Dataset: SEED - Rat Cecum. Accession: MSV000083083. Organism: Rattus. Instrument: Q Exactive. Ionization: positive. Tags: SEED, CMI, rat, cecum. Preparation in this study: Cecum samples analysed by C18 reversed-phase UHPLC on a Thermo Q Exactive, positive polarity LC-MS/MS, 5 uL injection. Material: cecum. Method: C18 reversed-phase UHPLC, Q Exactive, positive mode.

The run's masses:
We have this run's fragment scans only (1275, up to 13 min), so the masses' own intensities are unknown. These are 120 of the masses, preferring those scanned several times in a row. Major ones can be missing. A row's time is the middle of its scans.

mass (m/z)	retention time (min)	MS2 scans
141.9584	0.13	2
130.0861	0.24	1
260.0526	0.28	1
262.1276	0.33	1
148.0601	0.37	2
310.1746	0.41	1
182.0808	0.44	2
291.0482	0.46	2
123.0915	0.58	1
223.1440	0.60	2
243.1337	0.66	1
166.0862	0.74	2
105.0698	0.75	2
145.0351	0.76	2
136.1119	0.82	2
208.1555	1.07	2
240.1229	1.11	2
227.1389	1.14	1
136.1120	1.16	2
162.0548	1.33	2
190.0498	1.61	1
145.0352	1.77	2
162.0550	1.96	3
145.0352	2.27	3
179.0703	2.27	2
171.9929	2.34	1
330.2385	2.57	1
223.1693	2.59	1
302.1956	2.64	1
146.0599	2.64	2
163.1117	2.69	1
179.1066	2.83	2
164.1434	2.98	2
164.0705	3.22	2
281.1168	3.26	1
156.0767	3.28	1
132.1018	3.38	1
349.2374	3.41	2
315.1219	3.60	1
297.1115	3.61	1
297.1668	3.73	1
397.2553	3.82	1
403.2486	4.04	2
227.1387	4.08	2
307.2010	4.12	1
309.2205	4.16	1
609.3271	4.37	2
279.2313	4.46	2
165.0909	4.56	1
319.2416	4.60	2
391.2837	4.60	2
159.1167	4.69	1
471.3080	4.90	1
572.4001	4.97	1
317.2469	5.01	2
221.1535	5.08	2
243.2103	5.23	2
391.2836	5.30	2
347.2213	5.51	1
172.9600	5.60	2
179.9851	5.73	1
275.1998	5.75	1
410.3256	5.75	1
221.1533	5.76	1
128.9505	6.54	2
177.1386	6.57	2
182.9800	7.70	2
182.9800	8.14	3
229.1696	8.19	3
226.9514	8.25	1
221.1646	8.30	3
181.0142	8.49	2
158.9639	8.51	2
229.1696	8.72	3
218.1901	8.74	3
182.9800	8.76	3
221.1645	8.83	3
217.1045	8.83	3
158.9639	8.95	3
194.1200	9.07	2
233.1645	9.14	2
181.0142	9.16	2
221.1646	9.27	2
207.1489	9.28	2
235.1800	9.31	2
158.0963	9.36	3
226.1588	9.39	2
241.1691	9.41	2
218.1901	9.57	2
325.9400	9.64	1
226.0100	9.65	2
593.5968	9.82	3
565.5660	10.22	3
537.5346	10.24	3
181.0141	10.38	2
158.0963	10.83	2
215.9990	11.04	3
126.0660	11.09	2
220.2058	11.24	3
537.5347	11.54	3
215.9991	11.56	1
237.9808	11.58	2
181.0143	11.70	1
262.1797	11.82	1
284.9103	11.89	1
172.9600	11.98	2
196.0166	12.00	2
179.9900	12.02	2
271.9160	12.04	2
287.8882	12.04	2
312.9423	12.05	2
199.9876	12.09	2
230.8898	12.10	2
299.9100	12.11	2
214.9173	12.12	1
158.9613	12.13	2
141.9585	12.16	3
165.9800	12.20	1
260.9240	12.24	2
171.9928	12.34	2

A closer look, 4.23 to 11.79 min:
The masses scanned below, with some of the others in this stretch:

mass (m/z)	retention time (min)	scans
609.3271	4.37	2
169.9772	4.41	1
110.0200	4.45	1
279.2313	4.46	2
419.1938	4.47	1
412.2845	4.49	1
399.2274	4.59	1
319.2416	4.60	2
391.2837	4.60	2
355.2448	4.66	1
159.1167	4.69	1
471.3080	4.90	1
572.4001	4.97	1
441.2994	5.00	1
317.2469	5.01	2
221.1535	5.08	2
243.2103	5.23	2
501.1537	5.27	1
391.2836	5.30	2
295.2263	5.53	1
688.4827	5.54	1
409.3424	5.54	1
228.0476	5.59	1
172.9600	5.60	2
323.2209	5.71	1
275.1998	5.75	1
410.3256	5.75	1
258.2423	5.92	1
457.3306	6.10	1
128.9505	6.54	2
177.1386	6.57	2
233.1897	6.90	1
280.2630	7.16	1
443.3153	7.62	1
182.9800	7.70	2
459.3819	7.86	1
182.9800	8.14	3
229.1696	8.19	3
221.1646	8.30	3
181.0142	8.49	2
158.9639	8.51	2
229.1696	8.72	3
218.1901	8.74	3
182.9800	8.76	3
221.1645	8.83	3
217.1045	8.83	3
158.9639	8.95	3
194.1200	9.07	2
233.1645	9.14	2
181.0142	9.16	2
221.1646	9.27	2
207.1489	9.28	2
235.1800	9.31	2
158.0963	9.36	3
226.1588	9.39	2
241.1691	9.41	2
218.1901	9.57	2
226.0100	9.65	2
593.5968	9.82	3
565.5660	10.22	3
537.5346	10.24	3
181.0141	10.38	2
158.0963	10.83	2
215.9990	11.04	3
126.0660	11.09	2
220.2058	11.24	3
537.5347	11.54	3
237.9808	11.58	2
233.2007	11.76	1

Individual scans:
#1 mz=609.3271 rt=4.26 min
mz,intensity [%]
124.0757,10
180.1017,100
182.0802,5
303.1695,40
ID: Tentative composition C33H45N4O7+.
Peaks:
- 303.1695 = C17H23N2O3+
- 182.0802 = C9H12NO3+
- 180.1017 = C10H14NO2+
- 124.0757 = C7H10NO+

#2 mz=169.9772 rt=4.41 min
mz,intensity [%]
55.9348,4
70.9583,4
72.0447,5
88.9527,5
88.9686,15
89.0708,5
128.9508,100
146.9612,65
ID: Likely inorganic or metal-containing ion.

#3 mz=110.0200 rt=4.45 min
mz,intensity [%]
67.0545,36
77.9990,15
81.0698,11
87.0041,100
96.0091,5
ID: Likely inorganic or metal-containing ion. A better scan would help confirm this.

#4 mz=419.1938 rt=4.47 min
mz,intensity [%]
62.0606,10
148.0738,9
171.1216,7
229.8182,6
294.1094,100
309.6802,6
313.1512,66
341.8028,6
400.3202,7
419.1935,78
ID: C23H28N2NaO4+; most likely C23H28N2O4 as [M+Na]+. No structure assigned.
Peaks:
- 419.1935 = C23H28N2NaO4+ precursor
- 313.1512 = C16H22N2NaO3+
- 294.1094 = C16H17NNaO3+
- 148.0738 = C7H11NNaO+
- 62.0606 = C2H8NO+

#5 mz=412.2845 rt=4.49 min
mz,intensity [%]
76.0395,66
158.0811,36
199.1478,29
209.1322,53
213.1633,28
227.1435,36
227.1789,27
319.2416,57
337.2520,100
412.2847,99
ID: The ion is C26H38NO3+. Likely class: Steroids and steroid derivatives.
Peaks:
- 412.2847 = C26H38NO3+ precursor
- 337.2520 = C24H33O+ loss of C2H5NO2
- 319.2416 = C24H31+ loss of C2H7NO3
- 227.1789 = C17H23+
- 227.1435 = C16H19O+
- 213.1633 = C16H21+
- 209.1322 = C16H17+
- 199.1478 = C15H19+
- 158.0811 = C7H12NO3+
- 76.0395 = C2H6NO2+

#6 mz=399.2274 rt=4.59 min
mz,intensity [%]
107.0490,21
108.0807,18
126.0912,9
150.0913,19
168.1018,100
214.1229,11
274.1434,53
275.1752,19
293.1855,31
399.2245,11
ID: C23H31N2O4+; most likely C23H30N2O4 as [M+H]+. No structure assigned.
Peaks:
- 399.2245 = C23H31N2O4+ precursor
- 293.1855 = C16H25N2O3+
- 275.1752 = C16H23N2O2+
- 274.1434 = C16H20NO3+
- 214.1229 = C14H16NO+
- 168.1018 = C9H14NO2+
- 150.0913 = C9H12NO+
- 126.0912 = C7H12NO+
- 108.0807 = C7H10N+
- 107.0490 = C7H7O+

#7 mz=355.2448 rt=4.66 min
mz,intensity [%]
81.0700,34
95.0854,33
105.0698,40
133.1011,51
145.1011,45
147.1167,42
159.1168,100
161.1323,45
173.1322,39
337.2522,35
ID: Best formula C18H36O5 as [M+Na]+; not identified further.
Peaks:
- 173.1322 = C13H17+
- 161.1323 = C12H17+
- 159.1168 = C12H15+
- 147.1167 = C11H15+
- 145.1011 = C11H13+
- 133.1011 = C10H13+
- 105.0698 = C8H9+
- 95.0854 = C7H11+
- 81.0700 = C6H9+

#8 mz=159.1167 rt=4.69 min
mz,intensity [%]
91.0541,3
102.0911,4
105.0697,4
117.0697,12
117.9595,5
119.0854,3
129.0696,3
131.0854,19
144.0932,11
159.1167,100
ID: The ion is C12H15+. May be an in-source fragment.
Peaks:
- 159.1167 = C12H15+ precursor
- 144.0932 = C11H12+•
- 131.0854 = C10H11+ loss of C2H4
- 129.0696 = C10H9+ loss of C2H6
- 119.0854 = C9H11+ loss of C3H4
- 117.0697 = C9H9+ loss of C3H6
- 105.0697 = C8H9+ loss of C4H6
- 91.0541 = C7H7+ loss of C5H8

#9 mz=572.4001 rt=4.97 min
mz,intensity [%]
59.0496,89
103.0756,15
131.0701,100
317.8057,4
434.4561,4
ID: C27H58NO11+; most likely C27H54O11 as [M+NH4]+. No structure assigned.
Peaks:
- 131.0701 = C6H11O3+
- 103.0756 = C5H11O2+
- 59.0496 = C3H7O+
Candidates for C27H54O11 [M+NH4]+, with the chance of each:
- CC(O)COC(C)COC(C)COC(C)COC(C)COC(C)COC(C)COC(C)COC(C)C(=O)O (in silico) (0.10)
- CC(O)COC(C)COC(C)COC(C)C(=O)OC(C)COC(C)COC(C)COC(C)COC(C)CO (0.08)
- CC(O)COC(C)COC(C)COC(C)COC(C)COC(C)COC(C)COC(C)COCCC(=O)O (0.07)
- other (0.75)

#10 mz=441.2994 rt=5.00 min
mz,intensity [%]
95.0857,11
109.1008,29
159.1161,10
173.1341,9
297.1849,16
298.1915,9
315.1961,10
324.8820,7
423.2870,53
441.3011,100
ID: Tentative composition C28H41O4+.
Peaks:
- 441.3011 = C28H41O4+ precursor
- 315.1961 = C20H27O3+
- 298.1915 = C20H26O2+•
- 297.1849 = C20H25O2+
- 159.1161 = C12H15+
- 109.1008 = C8H13+
- 95.0857 = C7H11+

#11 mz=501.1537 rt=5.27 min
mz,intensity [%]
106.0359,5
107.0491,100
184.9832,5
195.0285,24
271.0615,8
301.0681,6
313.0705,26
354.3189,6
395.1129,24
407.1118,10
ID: C29H25O8+; most likely C29H24O8 as [M+H]+. No structure assigned.
Peaks:
- 407.1118 = C23H19O7+ loss of C6H6O
- 395.1129 = C22H19O7+
- 313.0705 = C17H13O6+
- 195.0285 = C9H7O5+
- 107.0491 = C7H7O+
Candidates for C29H24O8 [M+H]+, with the chance of each:
- gericudranin D, O=C1c2c(O)c(Cc3ccc(O)cc3)c(O)c(Cc3ccc(O)cc3)c2OC(c2ccc(O)cc2)C1O (0.13)
- other (0.87)

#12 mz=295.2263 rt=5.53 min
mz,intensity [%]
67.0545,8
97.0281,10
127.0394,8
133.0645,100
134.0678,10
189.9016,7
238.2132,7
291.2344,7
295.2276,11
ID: C18H31O3+; most likely C18H30O3 as [M+H]+. No structure assigned.
Peaks:
- 295.2276 = C18H31O3+ precursor
- 133.0645 = C9H9O+
- 127.0394 = C6H7O3+
- 97.0281 = C5H5O2+
- 67.0545 = C5H7+

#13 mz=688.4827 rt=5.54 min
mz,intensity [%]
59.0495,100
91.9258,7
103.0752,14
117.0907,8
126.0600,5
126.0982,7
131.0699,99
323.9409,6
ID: C33H70NO13+; most likely C33H66O13 as [M+NH4]+. No structure assigned. Likely class: Organooxygen compounds.
Peaks:
- 131.0699 = C6H11O3+
- 117.0907 = C6H13O2+
- 103.0752 = C5H11O2+
- 59.0495 = C3H7O+
Candidates for C33H66O13 [M+NH4]+, with the chance of each:
- CC(O)COC(C)COC(C)COC(C)COC(C)COC(C)COC(C)COC(C)COC(C)COC(C)COC(C)C(=O)O (in silico) (0.10)
- CC(O)COC(C)COC(C)COC(C)COC(C)COC(C)COC(C)COC(C)COC(C)COC(C)COCCC(=O)O (0.08)
- other (0.82)

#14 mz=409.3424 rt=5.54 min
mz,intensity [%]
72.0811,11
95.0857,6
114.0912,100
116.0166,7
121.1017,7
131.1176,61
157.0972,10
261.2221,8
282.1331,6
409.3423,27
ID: The ion is C24H45N2O3+.
Peaks:
- 409.3423 = C24H45N2O3+ precursor
- 157.0972 = C7H13N2O2+
- 131.1176 = C6H15N2O+
- 121.1017 = C9H13+
- 114.0912 = C6H12NO+
- 95.0857 = C7H11+
- 72.0811 = C4H10N+

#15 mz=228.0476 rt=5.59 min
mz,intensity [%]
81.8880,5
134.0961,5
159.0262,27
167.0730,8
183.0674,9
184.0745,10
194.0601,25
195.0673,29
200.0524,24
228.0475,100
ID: C13H10NOS+ fits the precursor's mass; [M+H]+ of C13H9NOS. Structure not assigned.
Peaks:
- 228.0475 = C13H10NOS+ precursor
- 200.0524 = C12H10NS+ loss of CO
- 195.0673 = C13H9NO+•
- 194.0601 = C13H8NO+ loss of H2S
- 183.0674 = C12H9NO+•
- 167.0730 = C12H9N+•
- 159.0262 = C10H7S+ loss of C3H3NO

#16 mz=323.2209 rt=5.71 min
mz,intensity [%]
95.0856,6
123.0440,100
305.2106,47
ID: C19H31O4+; most likely C19H30O4 as [M+H]+. No structure assigned.
Peaks:
- 305.2106 = C19H29O3+ loss of H2O
- 123.0440 = C7H7O2+
- 95.0856 = C7H11+
Candidates for C19H30O4 [M+H]+, with the chance of each:
- O=C(O)CCCCCCCCCCCCc1cc(O)cc(O)c1 (in silico) (0.17)
- other (0.83)

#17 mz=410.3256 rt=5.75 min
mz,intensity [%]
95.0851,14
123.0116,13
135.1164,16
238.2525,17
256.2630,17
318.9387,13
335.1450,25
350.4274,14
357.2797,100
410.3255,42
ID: The ion is C24H44NO4+. Likely class: Steroids and steroid derivatives.
Peaks:
- 410.3255 = C24H44NO4+ precursor
- 357.2797 = C24H37O2+ loss of 2 H2O + NH3
- 256.2630 = C16H34NO+
- 238.2525 = C16H32N+
- 135.1164 = C10H15+
- 95.0851 = C7H11+
Candidates for C24H40O4 [M+NH4]+, with the chance of each:
- Hyodeoxycholic acid, CC(CCC(=O)O)C1CCC2C3CC(O)C4CC(O)CCC4(C)C3CCC12C (0.09)
- Isodeoxycholic acid, CC(CCC(=O)O)C1CCC2C3C(O)CC4CCCCC4(C)C3CC(O)C12C (0.05)
- CC(CCCC1C(C)CCC2C1C(=O)CC1CC(O)CCC12C)CCC(=O)O (0.04)
- CC1C(O)C2C3CCC(CCCC(=O)O)C3(C)CCC2C2(C)CCC(O)CC12 (0.03)
- Deoxycholic acid, CC(CCC(=O)O)C1CCC2C3CCC4CC(O)CCC4(C)C3CC(O)C12C (0.03)
- other (0.76)

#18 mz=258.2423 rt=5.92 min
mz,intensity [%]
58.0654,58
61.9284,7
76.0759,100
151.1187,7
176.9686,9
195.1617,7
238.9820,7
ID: [M+H]+ of C15H31NO2; a weak lead is Lauric isopropanolamide, CCCCCCCCCCCC(=O)NCC(C)O or something close to it.
Peaks:
- 76.0759 = C3H10NO+
- 58.0654 = C3H8N+

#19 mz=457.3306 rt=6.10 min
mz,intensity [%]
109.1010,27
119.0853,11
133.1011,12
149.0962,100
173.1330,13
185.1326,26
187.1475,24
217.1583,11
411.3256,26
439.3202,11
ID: The ion is C29H45O4+.
Peaks:
- 439.3202 = C29H43O3+ loss of H2O
- 411.3256 = C28H43O2+ loss of CH2O2
- 217.1583 = C15H21O+
- 187.1475 = C14H19+
- 185.1326 = C14H17+
- 173.1330 = C13H17+
- 149.0962 = C10H13O+
- 133.1011 = C10H13+
- 119.0853 = C9H11+
- 109.1010 = C8H13+

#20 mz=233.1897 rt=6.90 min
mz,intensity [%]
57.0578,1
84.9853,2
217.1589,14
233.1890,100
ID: The ion is C16H25O+.
Peaks:
- 233.1890 = C16H25O+ precursor
- 217.1589 = C15H21O+ loss of CH4
Candidates for C16H24O [M+H]+, with the chance of each:
- 4-[(4-tert-butylphenyl)methyl]oxane, CC(C)(C)c1ccc(CC2CCOCC2)cc1 (0.06)
- 1-(2,6,6-Trimethyl-2-cyclohexen-1-yl)-1,6-heptadien-3-one, C=CCCC(=O)C=CC1C(C)=CCCC1(C)C (0.04)
- other (0.90)

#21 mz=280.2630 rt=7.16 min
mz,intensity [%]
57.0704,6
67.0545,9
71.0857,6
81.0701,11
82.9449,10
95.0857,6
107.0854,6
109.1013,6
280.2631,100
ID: The ion is C18H34NO+.
Peaks:
- 280.2631 = C18H34NO+ precursor
- 109.1013 = C8H13+
- 107.0854 = C8H11+
- 95.0857 = C7H11+
- 81.0701 = C6H9+
- 71.0857 = C5H11+
- 67.0545 = C5H7+
- 57.0704 = C4H9+

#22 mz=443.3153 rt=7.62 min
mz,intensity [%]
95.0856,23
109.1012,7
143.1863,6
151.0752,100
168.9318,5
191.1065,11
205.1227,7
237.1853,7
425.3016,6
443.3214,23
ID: The ion is C28H43O4+.
Peaks:
- 237.1853 = C15H25O2+
- 205.1227 = C13H17O2+
- 191.1065 = C12H15O2+
- 151.0752 = C9H11O2+
- 109.1012 = C8H13+
- 95.0856 = C7H11+

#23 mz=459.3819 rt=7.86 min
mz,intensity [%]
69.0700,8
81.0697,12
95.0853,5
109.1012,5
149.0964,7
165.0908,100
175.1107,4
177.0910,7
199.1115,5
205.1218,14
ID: The ion is C30H51O3+. Likely class: Prenol lipids.
Peaks:
- 205.1218 = C13H17O2+
- 199.1115 = C14H15O+
- 177.0910 = C11H13O2+
- 175.1107 = C12H15O+
- 165.0908 = C10H13O2+
- 149.0964 = C10H13O+
- 109.1012 = C8H13+
- 95.0853 = C7H11+
- 81.0697 = C6H9+
- 69.0700 = C5H9+

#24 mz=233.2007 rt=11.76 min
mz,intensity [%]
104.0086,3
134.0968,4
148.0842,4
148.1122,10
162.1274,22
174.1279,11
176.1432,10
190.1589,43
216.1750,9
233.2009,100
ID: C15H25N2+; most likely C15H24N2 as [M+H]+. No structure assigned.
Peaks:
- 233.2009 = C15H25N2+ precursor
- 216.1750 = C15H22N+ loss of NH3
- 190.1589 = C13H20N+ loss of C2H5N
- 176.1432 = C12H18N+ loss of C3H7N
- 174.1279 = C12H16N+ loss of C3H9N
- 162.1274 = C11H16N+ loss of C4H9N
- 148.1122 = C10H14N+ loss of C5H11N
- 134.0968 = C9H12N+ loss of C6H13N

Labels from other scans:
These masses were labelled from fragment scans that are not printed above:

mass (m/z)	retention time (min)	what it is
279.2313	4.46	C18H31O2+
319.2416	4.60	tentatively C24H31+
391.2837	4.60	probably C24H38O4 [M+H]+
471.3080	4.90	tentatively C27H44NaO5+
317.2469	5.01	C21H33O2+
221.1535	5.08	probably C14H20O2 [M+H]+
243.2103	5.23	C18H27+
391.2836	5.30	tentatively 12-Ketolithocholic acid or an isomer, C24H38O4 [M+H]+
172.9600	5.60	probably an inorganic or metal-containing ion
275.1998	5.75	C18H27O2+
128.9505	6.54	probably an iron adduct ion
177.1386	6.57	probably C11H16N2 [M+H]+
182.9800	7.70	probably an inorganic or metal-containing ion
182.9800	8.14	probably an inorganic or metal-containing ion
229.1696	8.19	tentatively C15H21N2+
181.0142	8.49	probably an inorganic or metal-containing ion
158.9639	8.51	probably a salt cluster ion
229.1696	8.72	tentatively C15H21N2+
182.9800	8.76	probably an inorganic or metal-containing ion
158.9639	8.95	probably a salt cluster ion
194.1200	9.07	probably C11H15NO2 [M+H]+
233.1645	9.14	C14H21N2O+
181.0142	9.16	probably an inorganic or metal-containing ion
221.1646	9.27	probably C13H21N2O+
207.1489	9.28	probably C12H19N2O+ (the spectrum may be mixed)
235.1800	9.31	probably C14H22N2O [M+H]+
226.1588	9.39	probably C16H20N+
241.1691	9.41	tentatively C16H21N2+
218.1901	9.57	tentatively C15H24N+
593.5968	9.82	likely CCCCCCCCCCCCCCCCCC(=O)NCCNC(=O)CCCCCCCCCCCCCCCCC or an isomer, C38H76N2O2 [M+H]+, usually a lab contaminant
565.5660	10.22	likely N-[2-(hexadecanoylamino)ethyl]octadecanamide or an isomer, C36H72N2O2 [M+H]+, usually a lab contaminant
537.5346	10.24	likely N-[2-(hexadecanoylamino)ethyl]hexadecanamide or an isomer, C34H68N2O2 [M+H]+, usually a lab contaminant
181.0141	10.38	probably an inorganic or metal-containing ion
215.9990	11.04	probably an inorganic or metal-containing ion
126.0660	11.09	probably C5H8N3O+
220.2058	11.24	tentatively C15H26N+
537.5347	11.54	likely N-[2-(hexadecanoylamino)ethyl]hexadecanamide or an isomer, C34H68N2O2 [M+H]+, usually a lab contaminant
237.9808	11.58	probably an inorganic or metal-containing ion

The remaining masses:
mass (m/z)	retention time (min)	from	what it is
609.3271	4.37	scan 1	tentatively C33H45N4O7+
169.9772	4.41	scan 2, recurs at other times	probably an inorganic or metal-containing ion (perhaps background, or a peak's tail)
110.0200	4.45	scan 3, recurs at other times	probably an inorganic or metal-containing ion (perhaps background, or a peak's tail)
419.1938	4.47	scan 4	probably C23H28N2O4 [M+Na]+
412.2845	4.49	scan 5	C26H38NO3+
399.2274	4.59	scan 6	probably C23H30N2O4 [M+H]+
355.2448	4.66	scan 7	probably C18H36O5 [M+Na]+
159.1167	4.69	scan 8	C12H15+
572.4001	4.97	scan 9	probably C27H54O11 [M+NH4]+
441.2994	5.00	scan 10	tentatively C28H41O4+
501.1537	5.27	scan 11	probably C29H24O8 [M+H]+
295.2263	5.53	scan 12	probably C18H30O3 [M+H]+
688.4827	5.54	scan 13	probably C33H66O13 [M+NH4]+
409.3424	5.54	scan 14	C24H45N2O3+
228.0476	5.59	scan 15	probably C13H9NOS [M+H]+
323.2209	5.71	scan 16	probably C19H30O4 [M+H]+
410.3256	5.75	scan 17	C24H44NO4+
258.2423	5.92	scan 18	tentatively Lauric isopropanolamide or an isomer, C15H31NO2 [M+H]+
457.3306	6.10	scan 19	C29H45O4+
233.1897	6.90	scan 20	C16H25O+
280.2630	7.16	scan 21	C18H34NO+
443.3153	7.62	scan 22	C28H43O4+
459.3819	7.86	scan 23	C30H51O3+
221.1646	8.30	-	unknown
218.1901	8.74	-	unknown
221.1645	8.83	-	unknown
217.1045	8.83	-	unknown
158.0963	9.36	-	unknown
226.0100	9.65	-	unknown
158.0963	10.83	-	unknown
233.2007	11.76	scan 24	probably C15H24N2 [M+H]+